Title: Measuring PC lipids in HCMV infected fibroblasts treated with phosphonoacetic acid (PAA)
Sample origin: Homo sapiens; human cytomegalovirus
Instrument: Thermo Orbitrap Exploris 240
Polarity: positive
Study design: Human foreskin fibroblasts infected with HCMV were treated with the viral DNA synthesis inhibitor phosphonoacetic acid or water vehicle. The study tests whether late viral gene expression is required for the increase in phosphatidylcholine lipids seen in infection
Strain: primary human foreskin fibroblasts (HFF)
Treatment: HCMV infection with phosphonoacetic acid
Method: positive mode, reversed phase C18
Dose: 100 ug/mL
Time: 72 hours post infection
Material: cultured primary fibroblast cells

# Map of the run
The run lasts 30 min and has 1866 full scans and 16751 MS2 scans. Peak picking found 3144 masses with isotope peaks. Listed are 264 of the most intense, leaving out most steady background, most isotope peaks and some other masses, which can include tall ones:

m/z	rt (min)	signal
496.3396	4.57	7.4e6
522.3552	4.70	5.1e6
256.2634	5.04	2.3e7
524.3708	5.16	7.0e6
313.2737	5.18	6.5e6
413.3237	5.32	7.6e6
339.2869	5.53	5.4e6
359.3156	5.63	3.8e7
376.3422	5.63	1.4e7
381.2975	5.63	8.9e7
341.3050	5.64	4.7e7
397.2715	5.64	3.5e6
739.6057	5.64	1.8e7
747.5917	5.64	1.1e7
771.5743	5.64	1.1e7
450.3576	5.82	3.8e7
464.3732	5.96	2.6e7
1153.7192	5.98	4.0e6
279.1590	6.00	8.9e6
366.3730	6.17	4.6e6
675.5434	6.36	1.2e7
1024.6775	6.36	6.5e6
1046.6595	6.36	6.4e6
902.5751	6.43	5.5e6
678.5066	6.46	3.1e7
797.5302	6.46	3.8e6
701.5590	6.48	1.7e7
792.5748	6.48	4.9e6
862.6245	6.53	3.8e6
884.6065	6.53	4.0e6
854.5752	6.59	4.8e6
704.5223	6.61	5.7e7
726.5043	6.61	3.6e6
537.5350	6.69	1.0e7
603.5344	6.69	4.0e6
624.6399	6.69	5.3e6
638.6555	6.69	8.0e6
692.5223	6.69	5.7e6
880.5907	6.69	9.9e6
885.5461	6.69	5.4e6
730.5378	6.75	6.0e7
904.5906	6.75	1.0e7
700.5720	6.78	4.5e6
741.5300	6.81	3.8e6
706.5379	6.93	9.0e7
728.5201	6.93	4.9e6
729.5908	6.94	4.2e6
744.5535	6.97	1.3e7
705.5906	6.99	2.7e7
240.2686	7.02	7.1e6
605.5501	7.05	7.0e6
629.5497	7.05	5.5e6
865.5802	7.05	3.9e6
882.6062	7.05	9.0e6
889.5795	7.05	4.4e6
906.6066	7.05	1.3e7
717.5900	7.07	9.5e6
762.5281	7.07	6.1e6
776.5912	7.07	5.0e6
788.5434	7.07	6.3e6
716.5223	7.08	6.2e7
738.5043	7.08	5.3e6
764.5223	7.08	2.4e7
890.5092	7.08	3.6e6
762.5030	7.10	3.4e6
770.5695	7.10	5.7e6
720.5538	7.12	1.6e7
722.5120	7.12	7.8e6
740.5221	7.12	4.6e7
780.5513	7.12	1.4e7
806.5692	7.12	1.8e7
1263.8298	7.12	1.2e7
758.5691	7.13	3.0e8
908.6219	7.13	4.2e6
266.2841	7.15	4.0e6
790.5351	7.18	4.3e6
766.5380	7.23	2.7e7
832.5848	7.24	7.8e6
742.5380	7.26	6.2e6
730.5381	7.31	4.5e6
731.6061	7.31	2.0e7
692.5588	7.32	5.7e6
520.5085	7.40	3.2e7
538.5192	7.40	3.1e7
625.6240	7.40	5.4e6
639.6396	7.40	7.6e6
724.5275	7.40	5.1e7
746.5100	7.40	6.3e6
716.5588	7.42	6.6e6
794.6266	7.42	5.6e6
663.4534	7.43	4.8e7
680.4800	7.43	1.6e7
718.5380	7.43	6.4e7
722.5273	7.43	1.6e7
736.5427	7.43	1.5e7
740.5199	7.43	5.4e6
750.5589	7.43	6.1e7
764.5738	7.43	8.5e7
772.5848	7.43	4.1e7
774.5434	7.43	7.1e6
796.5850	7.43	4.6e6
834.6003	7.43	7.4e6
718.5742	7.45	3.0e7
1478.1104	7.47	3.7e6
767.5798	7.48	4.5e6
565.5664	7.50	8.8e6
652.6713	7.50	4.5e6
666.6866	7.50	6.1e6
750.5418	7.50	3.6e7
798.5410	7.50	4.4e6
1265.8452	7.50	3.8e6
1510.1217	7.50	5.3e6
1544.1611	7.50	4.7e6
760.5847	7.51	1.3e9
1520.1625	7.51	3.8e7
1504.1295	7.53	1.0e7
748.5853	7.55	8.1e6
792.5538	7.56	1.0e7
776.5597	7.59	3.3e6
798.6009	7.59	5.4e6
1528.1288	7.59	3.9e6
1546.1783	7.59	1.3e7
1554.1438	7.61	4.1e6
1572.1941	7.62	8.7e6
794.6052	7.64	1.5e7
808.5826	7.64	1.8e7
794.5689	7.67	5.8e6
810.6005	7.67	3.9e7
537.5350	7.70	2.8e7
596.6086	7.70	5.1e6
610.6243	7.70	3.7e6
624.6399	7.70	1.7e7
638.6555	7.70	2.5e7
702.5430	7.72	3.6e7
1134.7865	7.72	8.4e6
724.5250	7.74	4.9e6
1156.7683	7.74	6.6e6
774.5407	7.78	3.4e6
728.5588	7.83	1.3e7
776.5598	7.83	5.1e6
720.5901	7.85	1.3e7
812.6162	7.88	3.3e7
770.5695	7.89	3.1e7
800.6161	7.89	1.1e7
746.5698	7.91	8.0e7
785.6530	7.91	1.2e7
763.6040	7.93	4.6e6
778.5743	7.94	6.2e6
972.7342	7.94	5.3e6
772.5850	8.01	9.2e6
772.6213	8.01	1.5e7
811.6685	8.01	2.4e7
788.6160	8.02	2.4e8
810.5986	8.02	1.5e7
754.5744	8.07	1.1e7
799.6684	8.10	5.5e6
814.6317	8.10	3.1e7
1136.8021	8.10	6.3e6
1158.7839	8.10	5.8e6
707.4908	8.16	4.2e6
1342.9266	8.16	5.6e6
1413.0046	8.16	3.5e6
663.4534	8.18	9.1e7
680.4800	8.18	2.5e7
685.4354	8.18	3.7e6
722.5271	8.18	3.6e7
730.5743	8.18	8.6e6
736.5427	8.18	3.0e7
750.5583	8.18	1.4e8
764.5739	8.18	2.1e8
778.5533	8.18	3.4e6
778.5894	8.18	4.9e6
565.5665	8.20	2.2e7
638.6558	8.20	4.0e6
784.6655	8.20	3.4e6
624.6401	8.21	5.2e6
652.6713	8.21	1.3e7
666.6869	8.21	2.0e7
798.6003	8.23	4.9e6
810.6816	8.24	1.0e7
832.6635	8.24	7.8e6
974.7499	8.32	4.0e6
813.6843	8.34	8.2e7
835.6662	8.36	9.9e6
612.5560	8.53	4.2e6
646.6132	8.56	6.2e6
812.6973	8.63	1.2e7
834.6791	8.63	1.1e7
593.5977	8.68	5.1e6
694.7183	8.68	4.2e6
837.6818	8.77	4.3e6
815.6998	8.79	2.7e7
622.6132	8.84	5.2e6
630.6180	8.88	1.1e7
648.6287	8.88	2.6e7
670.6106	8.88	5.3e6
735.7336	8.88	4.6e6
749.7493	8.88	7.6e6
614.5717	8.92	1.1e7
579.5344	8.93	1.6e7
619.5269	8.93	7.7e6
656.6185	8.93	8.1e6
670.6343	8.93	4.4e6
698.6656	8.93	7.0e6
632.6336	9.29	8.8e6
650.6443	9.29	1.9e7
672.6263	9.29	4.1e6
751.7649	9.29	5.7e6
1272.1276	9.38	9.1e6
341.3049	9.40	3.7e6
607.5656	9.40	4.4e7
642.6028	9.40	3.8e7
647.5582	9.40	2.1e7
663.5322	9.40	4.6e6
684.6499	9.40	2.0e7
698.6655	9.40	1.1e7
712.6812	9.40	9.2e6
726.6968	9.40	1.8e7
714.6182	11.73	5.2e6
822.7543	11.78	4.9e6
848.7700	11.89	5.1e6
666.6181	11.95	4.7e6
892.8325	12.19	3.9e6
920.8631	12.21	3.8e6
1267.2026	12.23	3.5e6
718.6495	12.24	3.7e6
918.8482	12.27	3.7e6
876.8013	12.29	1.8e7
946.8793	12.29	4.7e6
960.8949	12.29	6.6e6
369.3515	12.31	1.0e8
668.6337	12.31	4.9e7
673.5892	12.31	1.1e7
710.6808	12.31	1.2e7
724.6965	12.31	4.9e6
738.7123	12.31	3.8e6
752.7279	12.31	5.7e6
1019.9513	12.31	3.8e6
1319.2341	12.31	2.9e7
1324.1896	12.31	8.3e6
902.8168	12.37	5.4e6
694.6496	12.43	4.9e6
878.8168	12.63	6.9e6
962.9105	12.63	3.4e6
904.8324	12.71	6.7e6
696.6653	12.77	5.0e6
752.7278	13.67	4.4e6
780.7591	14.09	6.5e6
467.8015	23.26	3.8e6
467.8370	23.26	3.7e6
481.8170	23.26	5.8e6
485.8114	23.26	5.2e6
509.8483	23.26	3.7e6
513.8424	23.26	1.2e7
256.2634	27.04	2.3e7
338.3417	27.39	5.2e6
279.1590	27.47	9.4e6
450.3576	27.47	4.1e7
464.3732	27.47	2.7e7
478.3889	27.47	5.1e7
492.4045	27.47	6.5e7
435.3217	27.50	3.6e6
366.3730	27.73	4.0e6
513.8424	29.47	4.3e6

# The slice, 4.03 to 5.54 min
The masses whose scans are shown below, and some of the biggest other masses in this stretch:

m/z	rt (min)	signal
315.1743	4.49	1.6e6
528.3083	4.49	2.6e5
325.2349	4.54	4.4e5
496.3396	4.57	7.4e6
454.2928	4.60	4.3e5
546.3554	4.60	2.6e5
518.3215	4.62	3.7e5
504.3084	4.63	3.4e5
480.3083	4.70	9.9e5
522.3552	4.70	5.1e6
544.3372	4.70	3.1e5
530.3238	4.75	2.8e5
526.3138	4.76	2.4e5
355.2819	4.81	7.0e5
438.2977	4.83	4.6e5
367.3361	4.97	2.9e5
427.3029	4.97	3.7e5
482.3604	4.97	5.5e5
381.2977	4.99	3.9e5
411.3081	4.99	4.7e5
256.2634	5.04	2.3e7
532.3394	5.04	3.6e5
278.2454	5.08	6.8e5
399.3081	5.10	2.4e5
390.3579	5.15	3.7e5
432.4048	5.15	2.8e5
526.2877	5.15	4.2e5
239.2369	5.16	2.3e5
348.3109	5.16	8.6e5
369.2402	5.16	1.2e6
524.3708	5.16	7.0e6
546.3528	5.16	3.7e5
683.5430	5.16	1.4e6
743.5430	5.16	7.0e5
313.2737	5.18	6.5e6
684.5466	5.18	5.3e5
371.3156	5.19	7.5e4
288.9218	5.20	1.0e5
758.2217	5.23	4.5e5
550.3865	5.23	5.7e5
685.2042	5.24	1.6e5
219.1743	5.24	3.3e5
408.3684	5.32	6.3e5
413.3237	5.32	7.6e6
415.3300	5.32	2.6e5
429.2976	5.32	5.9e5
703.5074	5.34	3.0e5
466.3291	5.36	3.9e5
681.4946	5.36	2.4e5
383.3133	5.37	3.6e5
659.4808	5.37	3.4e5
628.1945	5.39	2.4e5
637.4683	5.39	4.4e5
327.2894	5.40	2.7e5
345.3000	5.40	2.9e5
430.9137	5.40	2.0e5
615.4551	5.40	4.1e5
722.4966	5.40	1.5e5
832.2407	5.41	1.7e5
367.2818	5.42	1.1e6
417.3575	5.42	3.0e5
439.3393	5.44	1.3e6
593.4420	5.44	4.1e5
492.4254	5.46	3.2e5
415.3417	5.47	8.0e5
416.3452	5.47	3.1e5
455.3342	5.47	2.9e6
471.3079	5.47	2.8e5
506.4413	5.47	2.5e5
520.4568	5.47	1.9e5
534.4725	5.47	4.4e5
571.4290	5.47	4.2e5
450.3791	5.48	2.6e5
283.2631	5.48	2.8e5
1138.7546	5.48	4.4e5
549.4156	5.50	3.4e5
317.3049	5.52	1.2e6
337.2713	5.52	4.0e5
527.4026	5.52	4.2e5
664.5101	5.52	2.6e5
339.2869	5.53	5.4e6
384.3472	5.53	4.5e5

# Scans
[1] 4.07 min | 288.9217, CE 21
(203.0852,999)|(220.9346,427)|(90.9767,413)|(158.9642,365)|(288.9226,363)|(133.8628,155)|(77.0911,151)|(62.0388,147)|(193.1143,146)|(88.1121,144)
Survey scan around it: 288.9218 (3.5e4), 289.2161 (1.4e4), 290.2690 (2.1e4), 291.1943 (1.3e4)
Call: Likely inorganic or metal-containing ion.

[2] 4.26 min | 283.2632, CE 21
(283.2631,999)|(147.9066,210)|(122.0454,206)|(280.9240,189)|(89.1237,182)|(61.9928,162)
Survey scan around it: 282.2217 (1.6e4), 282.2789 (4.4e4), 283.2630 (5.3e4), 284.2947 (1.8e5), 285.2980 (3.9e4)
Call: Tentative composition C18H35O2+.

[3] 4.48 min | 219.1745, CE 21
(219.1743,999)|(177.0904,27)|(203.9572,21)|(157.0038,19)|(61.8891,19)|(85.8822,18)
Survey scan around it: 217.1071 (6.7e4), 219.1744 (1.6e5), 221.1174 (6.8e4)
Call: Tentative composition C15H23O+. A better scan would help confirm this.

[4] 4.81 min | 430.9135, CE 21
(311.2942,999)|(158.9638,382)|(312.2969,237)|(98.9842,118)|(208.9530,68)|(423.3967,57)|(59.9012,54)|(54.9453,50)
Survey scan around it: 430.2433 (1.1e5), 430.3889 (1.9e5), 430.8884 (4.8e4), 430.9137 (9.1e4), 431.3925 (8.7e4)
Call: Likely salt cluster ion. A better scan would help confirm this. The spectrum may be mixed.

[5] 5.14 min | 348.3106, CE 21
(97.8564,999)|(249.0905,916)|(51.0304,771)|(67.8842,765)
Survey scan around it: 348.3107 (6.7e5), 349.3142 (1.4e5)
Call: The ion is C19H42NO4+. Another ion of the same compound would help confirm this.

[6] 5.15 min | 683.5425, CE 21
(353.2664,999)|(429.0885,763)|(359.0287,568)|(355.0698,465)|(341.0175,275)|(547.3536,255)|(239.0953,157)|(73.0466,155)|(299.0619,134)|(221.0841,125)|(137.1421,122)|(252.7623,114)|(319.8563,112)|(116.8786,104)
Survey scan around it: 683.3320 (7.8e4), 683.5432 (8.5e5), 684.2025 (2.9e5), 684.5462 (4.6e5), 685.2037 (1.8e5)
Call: Comes out with scan 5, and together they fit one molecule, C19H38O4, as [M+NH4]+ there and [2M+Na]+ here. Without that clue: Likely siloxane background ion.

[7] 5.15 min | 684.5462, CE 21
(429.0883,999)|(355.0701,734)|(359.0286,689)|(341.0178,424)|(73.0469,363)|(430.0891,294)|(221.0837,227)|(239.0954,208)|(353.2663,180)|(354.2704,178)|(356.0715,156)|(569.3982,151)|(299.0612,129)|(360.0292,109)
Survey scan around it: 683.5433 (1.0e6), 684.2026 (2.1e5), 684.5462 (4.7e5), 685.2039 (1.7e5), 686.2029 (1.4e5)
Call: Likely siloxane background ion.

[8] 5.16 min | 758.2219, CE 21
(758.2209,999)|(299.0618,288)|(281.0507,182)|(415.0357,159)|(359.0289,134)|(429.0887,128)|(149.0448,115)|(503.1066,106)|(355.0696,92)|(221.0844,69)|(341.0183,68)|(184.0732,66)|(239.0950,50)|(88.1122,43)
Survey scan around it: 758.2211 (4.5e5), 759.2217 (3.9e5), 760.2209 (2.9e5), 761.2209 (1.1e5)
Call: No confident formula. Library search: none.

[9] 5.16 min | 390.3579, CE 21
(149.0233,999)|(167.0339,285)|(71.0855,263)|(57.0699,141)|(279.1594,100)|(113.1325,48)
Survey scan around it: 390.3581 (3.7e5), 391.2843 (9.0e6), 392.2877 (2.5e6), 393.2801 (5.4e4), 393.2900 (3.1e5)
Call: The ion is C22H48NO4+.

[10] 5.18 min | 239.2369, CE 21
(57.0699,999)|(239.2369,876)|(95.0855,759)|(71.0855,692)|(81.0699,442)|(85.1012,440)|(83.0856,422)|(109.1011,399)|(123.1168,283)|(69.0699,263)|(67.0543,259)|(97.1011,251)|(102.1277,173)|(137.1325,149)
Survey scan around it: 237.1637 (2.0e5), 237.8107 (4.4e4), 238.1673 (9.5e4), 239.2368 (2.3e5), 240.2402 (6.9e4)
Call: The ion is C16H31O+.
Peaks: m/z 57.0699 C4H9+ loss of C12H22O; m/z 67.0543 C5H7+ loss of C11H24O; m/z 69.0699 C5H9+ loss of C11H22O; m/z 71.0855 C5H11+ loss of C11H20O; m/z 81.0699 C6H9+ loss of C10H22O; m/z 83.0856 C6H11+ loss of C10H20O; m/z 85.1012 C6H13+ loss of C10H18O; m/z 95.0855 C7H11+ loss of C9H20O; m/z 97.1011 C7H13+ loss of C9H18O; m/z 109.1011 C8H13+ loss of C8H18O; m/z 123.1168 C9H15+ loss of C7H16O; m/z 137.1325 C10H17+ loss of C6H14O; m/z 239.2369 precursor

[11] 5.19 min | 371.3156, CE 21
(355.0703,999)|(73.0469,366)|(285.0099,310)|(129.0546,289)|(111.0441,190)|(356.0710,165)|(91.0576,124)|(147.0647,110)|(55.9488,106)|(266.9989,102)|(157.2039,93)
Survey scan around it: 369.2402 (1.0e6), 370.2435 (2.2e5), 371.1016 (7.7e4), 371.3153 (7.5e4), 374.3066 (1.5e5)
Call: Likely siloxane background ion. The spectrum may be mixed.

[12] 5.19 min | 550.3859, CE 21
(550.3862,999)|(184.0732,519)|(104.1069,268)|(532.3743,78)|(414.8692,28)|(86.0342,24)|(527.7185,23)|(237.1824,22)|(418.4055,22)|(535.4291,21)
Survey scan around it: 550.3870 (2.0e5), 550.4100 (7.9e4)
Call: LPC 20:1, C28H56NO7P, [M+H]+; lysophosphatidylcholine by its class-specific fragments.
Peaks: m/z 104.1069 C5H14NO+; m/z 184.0732 C5H15NO4P+; m/z 550.3862 precursor

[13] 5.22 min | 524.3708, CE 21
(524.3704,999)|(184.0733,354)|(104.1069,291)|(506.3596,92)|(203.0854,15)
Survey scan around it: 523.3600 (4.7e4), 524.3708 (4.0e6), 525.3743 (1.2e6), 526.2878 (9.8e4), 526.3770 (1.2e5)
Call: Level 3: LPC 18:0 | C26H54NO7P | [M+H]+.
Peaks: m/z 104.1069 C5H14NO+; m/z 184.0733 C5H15NO4P+; m/z 506.3596 C26H53NO6P+ loss of H2O; m/z 524.3704 precursor

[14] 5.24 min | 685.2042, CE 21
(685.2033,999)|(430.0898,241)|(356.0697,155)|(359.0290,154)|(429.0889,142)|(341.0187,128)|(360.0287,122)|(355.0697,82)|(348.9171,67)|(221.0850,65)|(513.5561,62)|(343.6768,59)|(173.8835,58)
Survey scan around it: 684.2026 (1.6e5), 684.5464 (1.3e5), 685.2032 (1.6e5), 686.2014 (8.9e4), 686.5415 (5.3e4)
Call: Likely siloxane background ion. The spectrum may be mixed.

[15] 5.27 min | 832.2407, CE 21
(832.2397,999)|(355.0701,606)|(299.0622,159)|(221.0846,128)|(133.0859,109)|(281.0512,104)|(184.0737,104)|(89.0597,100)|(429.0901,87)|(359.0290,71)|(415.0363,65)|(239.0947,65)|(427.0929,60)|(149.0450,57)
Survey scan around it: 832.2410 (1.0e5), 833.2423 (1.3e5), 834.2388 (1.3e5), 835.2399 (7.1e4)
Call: No confident formula. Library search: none.

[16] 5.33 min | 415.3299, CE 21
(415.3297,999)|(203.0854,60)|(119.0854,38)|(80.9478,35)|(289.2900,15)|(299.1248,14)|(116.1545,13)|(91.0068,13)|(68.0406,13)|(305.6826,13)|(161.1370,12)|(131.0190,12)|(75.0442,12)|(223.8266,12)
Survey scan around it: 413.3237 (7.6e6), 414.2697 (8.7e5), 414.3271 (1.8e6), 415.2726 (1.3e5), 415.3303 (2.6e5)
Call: No confident formula. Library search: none.

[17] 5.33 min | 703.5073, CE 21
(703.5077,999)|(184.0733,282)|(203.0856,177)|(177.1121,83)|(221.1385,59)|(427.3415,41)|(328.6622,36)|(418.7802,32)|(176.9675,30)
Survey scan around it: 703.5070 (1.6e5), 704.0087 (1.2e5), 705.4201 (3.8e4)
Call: Tentative formulas, best first: C42H72O6P+, score 0.08. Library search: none.

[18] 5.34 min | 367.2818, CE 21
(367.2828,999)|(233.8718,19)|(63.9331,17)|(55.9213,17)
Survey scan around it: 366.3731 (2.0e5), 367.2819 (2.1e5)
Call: The ion is C20H40NaO4+. Another ion of the same compound would help confirm this.

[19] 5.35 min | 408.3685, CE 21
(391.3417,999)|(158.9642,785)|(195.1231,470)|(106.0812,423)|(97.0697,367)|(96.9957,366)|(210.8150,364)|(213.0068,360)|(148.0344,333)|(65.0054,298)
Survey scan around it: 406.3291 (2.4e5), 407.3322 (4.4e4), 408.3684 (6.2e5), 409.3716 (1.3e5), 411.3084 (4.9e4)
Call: Tentative composition C22H50NO5+. A better scan would help confirm this. Some main peaks are unassigned, so the spectrum may be mixed.

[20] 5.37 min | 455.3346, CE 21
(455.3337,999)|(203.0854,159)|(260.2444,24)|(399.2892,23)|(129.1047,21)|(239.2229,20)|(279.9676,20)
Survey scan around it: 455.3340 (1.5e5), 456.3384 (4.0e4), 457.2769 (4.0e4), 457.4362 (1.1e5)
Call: Tentative composition C24H48NaO6+. Another ion of the same compound would help confirm this.

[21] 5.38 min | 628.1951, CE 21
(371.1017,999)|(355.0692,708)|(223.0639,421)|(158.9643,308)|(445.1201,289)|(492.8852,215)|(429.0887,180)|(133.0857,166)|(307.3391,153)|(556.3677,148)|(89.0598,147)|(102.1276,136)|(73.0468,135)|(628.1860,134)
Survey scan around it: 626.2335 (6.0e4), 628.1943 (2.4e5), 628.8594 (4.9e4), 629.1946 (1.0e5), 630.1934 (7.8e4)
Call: Likely siloxane background ion.

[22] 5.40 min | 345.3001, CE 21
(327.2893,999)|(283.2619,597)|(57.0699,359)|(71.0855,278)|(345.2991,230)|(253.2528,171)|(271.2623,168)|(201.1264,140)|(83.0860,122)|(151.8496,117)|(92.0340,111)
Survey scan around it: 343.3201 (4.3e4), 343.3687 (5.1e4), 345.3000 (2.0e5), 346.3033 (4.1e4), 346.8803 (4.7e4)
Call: Likely the lipid MG 17:0 (C20H40O4, [M+H]+).
Peaks: m/z 57.0699 C4H9+; m/z 71.0855 C5H11+; m/z 83.0860 C6H11+; m/z 253.2528 C17H33O+ loss of C3H8O3; m/z 271.2623 C17H35O2+ loss of C3H6O2; m/z 327.2893 C20H39O3+ loss of H2O; m/z 345.2991 precursor

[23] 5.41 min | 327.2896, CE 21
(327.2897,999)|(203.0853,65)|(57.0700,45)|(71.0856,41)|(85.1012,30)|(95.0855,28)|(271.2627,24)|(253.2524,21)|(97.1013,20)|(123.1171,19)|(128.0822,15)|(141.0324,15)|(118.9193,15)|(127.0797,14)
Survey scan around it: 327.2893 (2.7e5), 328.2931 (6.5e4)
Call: Comes out with scan 22, which has this ion among its fragments, so it may be a piece formed before the scan. From this scan alone: Tentative composition C20H39O3+.
Peaks: m/z 57.0700 C4H9+; m/z 71.0856 C5H11+; m/z 85.1012 C6H13+; m/z 95.0855 C7H11+; m/z 97.1013 C7H13+; m/z 123.1171 C9H15+; m/z 253.2524 C17H33O+ loss of C3H6O2; m/z 271.2627 C17H35O2+ loss of C3H4O; m/z 327.2897 precursor

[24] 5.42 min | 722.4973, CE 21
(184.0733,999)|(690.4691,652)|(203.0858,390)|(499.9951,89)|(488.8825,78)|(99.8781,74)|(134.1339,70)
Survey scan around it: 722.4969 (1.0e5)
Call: Tentative composition C37H73NO10P+.
Peaks: m/z 184.0733 C5H15NO4P+; m/z 203.0858 C16H11+; m/z 690.4691 C36H69NO9P+ loss of CH4O

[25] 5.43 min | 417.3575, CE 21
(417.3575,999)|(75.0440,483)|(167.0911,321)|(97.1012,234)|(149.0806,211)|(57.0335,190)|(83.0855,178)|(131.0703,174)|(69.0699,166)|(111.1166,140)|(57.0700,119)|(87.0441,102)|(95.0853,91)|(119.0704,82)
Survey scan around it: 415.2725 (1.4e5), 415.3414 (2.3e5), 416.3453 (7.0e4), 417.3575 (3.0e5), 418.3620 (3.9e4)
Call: Ion C24H49O5+, likely [M+H]+ of C24H48O5; structure open. Class: Glycerolipids.
Peaks: m/z 57.0335 C3H5O+; m/z 57.0700 C4H9+; m/z 69.0699 C5H9+; m/z 75.0440 C3H7O2+; m/z 83.0855 C6H11+; m/z 87.0441 C4H7O2+; m/z 95.0853 C7H11+; m/z 97.1012 C7H13+; m/z 111.1166 C8H15+; m/z 119.0704 C5H11O3+; m/z 131.0703 C6H11O3+; m/z 149.0806 C6H13O4+; m/z 167.0911 C6H15O5+; m/z 417.3575 precursor
Chance of each structure for C24H48O5 [M+H]+: CCCCCCCCC=CCCCCCCCCOCC(O)COCC(O)CO (44%); CCCCCCCCC=CCCCCCCCCOC(CO)COCC(O)CO (12%); none of these (44%)

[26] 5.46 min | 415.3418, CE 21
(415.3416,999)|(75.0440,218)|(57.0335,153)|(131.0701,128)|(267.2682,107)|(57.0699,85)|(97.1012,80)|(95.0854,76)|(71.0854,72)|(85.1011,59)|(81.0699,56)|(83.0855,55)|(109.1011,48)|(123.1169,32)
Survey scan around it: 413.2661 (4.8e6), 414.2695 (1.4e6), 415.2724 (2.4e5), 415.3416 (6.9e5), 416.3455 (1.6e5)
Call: Ion C24H47O5+, likely [M+H]+ of C24H46O5; structure open.
Peaks: m/z 57.0335 C3H5O+; m/z 57.0699 C4H9+; m/z 71.0854 C5H11+; m/z 75.0440 C3H7O2+; m/z 81.0699 C6H9+; m/z 83.0855 C6H11+; m/z 85.1011 C6H13+; m/z 95.0854 C7H11+; m/z 97.1012 C7H13+; m/z 109.1011 C8H13+; m/z 123.1169 C9H15+; m/z 131.0701 C6H11O3+; m/z 267.2682 C18H35O+ loss of C6H12O4; m/z 415.3416 precursor
Chance of each structure for C24H48O6 [M+H-H2O]+: 3-(2,3-Dihydroxypropoxy)-2-hydroxypropyl stearate, CCCCCCCCCCCCCCCCCC(=O)OCC(O)COCC(O)CO (11%); [2-(2,3-dihydroxypropoxy)-3-hydroxypropyl] octadecanoate, CCCCCCCCCCCCCCCCCC(=O)OCC(CO)OCC(O)CO (3%); none of these (86%)

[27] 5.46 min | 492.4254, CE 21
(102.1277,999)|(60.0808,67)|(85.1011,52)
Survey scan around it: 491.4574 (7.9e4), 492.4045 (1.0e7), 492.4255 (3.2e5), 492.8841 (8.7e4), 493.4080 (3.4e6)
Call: Tentative formulas, best first: C27H58NO6+, score 0.59. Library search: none. The spectrum may be mixed.

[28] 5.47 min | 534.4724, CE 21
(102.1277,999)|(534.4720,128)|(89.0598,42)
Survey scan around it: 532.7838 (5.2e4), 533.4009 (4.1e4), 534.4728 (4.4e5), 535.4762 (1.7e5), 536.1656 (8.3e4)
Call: Tentative formulas, best first: C30H64NO6+, score 0.51. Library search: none.

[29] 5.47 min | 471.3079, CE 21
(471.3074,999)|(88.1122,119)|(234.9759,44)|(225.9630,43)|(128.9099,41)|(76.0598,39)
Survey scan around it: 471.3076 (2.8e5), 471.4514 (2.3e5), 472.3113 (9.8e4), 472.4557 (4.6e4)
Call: Tentative composition C24H48KO6+. Another ion of the same compound would help confirm this.

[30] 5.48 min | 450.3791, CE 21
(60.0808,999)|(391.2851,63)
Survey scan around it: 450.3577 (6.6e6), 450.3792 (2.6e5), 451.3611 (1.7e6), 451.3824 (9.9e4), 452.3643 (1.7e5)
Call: Tentative composition C24H52NO6+. Another ion of the same compound would help confirm this. The spectrum may be mixed.

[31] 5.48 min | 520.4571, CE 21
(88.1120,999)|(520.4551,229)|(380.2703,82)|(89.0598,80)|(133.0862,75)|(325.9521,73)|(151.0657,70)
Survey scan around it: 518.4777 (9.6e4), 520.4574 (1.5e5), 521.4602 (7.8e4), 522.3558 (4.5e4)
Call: Tentative formulas, best first: C29H62NO6+, score 0.64. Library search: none.

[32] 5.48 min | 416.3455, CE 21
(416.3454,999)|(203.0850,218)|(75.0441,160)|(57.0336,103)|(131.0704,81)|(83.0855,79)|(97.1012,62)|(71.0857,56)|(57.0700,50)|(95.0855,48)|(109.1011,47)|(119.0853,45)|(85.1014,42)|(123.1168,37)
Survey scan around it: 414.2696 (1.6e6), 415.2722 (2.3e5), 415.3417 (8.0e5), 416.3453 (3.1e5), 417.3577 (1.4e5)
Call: The ion is C24H47O5+. What was isolated is the M+1 isotope of that ion.

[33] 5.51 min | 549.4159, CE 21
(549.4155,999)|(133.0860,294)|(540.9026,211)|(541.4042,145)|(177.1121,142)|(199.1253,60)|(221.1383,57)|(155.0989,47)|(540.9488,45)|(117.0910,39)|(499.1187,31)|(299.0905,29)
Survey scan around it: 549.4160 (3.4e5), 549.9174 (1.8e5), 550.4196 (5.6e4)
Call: No confident formula. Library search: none.

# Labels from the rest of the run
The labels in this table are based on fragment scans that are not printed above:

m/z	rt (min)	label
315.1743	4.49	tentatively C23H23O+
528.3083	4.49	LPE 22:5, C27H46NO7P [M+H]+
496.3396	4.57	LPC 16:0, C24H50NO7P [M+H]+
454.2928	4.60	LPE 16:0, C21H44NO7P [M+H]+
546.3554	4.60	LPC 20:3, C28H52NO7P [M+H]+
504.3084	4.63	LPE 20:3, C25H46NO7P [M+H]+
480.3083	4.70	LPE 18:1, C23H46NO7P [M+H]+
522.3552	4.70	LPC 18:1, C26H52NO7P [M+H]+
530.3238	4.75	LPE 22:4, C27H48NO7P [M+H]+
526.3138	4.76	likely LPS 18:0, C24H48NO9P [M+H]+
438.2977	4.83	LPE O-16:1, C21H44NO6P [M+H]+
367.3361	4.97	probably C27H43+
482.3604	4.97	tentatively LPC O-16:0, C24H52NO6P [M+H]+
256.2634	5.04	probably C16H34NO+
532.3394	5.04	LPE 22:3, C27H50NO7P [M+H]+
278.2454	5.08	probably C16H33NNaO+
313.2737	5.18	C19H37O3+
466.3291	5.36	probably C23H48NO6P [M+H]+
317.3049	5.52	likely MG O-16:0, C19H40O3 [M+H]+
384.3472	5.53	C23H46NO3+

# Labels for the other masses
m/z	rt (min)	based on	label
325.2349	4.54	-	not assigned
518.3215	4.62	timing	probably [M+Na]+ of the molecule that gives 496.3396 (LPC 16:0)
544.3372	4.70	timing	probably [M+Na]+ of the molecule that gives 522.3552 (LPC 18:1)
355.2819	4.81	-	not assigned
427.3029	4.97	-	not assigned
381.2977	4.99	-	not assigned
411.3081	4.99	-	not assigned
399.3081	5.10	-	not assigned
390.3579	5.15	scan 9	probably C22H48NO4+
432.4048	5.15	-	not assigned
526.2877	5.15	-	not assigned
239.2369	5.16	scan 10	C16H31O+
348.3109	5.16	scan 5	probably C19H42NO4+, which with 369.2402 and 683.5430 fits [M+NH4]+ of C19H38O4
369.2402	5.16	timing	probably [M+K]+ of the molecule that gives 348.3109 (C19H38O4)
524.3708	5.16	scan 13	LPC 18:0, C26H54NO7P [M+H]+
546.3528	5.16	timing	probably [M+Na]+ of the molecule that gives 524.3708 (LPC 18:0)
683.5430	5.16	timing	probably [2M+Na]+ of the molecule that gives 348.3109 (C19H38O4)
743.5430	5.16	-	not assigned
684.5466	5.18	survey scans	probably an isotope peak of 683.5430
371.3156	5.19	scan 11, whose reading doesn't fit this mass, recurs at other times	not assigned (perhaps background, or a peak's tail)
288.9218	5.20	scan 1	probably an inorganic or metal-containing ion
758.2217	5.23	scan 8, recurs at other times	not assigned (perhaps background, or a peak's tail)
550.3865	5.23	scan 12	LPC 20:1, C28H56NO7P [M+H]+
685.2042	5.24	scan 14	probably a siloxane background ion
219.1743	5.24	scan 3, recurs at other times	tentatively C15H23O+ (perhaps background, or a peak's tail)
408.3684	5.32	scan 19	tentatively C22H50NO5+ (the spectrum may be mixed), which with 413.3237 and 429.2976 fits [M+NH4]+ of C22H46O5
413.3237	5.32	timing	probably [M+Na]+ of the molecule that gives 408.3684 (tentatively C22H46O5)
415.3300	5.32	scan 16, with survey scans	probably an isotope peak of 413.3237
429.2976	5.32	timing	probably [M+K]+ of the molecule that gives 408.3684 (tentatively C22H46O5)
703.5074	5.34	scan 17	not assigned
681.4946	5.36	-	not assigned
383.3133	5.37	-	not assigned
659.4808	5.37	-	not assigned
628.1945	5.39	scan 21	probably a siloxane background ion
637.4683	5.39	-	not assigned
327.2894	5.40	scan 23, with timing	C20H39O3+, probably an in-source fragment of the molecule that gives 345.3000 (likely MG 17:0)
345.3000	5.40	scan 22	likely MG 17:0, C20H40O4 [M+H]+
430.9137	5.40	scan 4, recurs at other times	probably a salt cluster ion (perhaps background, or a peak's tail)
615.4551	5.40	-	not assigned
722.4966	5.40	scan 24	tentatively C37H73NO10P+
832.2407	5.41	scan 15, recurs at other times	not assigned (perhaps background, or a peak's tail)
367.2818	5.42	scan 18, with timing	probably [M+Na]+ of the molecule that gives 345.3000 (likely MG 17:0)
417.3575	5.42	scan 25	probably C24H48O5 [M+H]+
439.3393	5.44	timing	probably [M+Na]+ of the molecule that gives 417.3575 (C24H48O5)
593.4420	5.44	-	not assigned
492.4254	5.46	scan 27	not assigned
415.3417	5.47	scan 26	probably C24H46O5 [M+H]+
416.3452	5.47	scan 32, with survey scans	probably an isotope peak of 415.3417
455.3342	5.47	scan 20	tentatively C24H48NaO6+
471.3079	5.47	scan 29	tentatively C24H48KO6+
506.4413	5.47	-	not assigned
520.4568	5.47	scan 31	not assigned
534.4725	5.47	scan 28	not assigned
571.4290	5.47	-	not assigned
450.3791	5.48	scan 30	tentatively C24H52NO6+ (the spectrum may be mixed)
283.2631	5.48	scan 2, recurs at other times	tentatively C18H35O2+ (perhaps background, or a peak's tail)
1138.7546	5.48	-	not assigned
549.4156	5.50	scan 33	not assigned
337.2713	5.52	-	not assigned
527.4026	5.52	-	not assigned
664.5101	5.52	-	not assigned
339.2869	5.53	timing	probably [M+Na]+ of the molecule that gives 317.3049 (likely MG O-16:0)

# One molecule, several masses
- At 4.57 min, 2 masses probably come from one molecule, LPC 16:0 (C24H50NO7P): 496.3396 [M+H]+ and 518.3215 [M+Na]+.
- At 4.70 min, 2 masses probably come from one molecule, LPC 18:1 (C26H52NO7P): 522.3552 [M+H]+ and 544.3372 [M+Na]+.
- At 5.16 min, 2 masses probably come from one molecule, LPC 18:0 (C26H54NO7P): 524.3708 [M+H]+ and 546.3528 [M+Na]+.
- At 5.16 min, 3 masses probably come from one molecule, C19H38O4: 348.3109 [M+NH4]+, 369.2402 [M+K]+ and 683.5430 [2M+Na]+.
- At 5.32 min, 3 masses probably come from one molecule, C22H46O5: 408.3684 [M+NH4]+, 413.3237 [M+Na]+ and 429.2976 [M+K]+.
- At 5.40 min, 3 masses probably come from one molecule, likely MG 17:0 (C20H40O4): 345.3000 [M+H]+, 367.2818 [M+Na]+ and 327.2894 fragment.
- At 5.42 min, 2 masses probably come from one molecule, C24H48O5: 417.3575 [M+H]+ and 439.3393 [M+Na]+.
- At 5.52 min, 2 masses probably come from one molecule, likely MG O-16:0 (C19H40O3): 317.3049 [M+H]+ and 339.2869 [M+Na]+.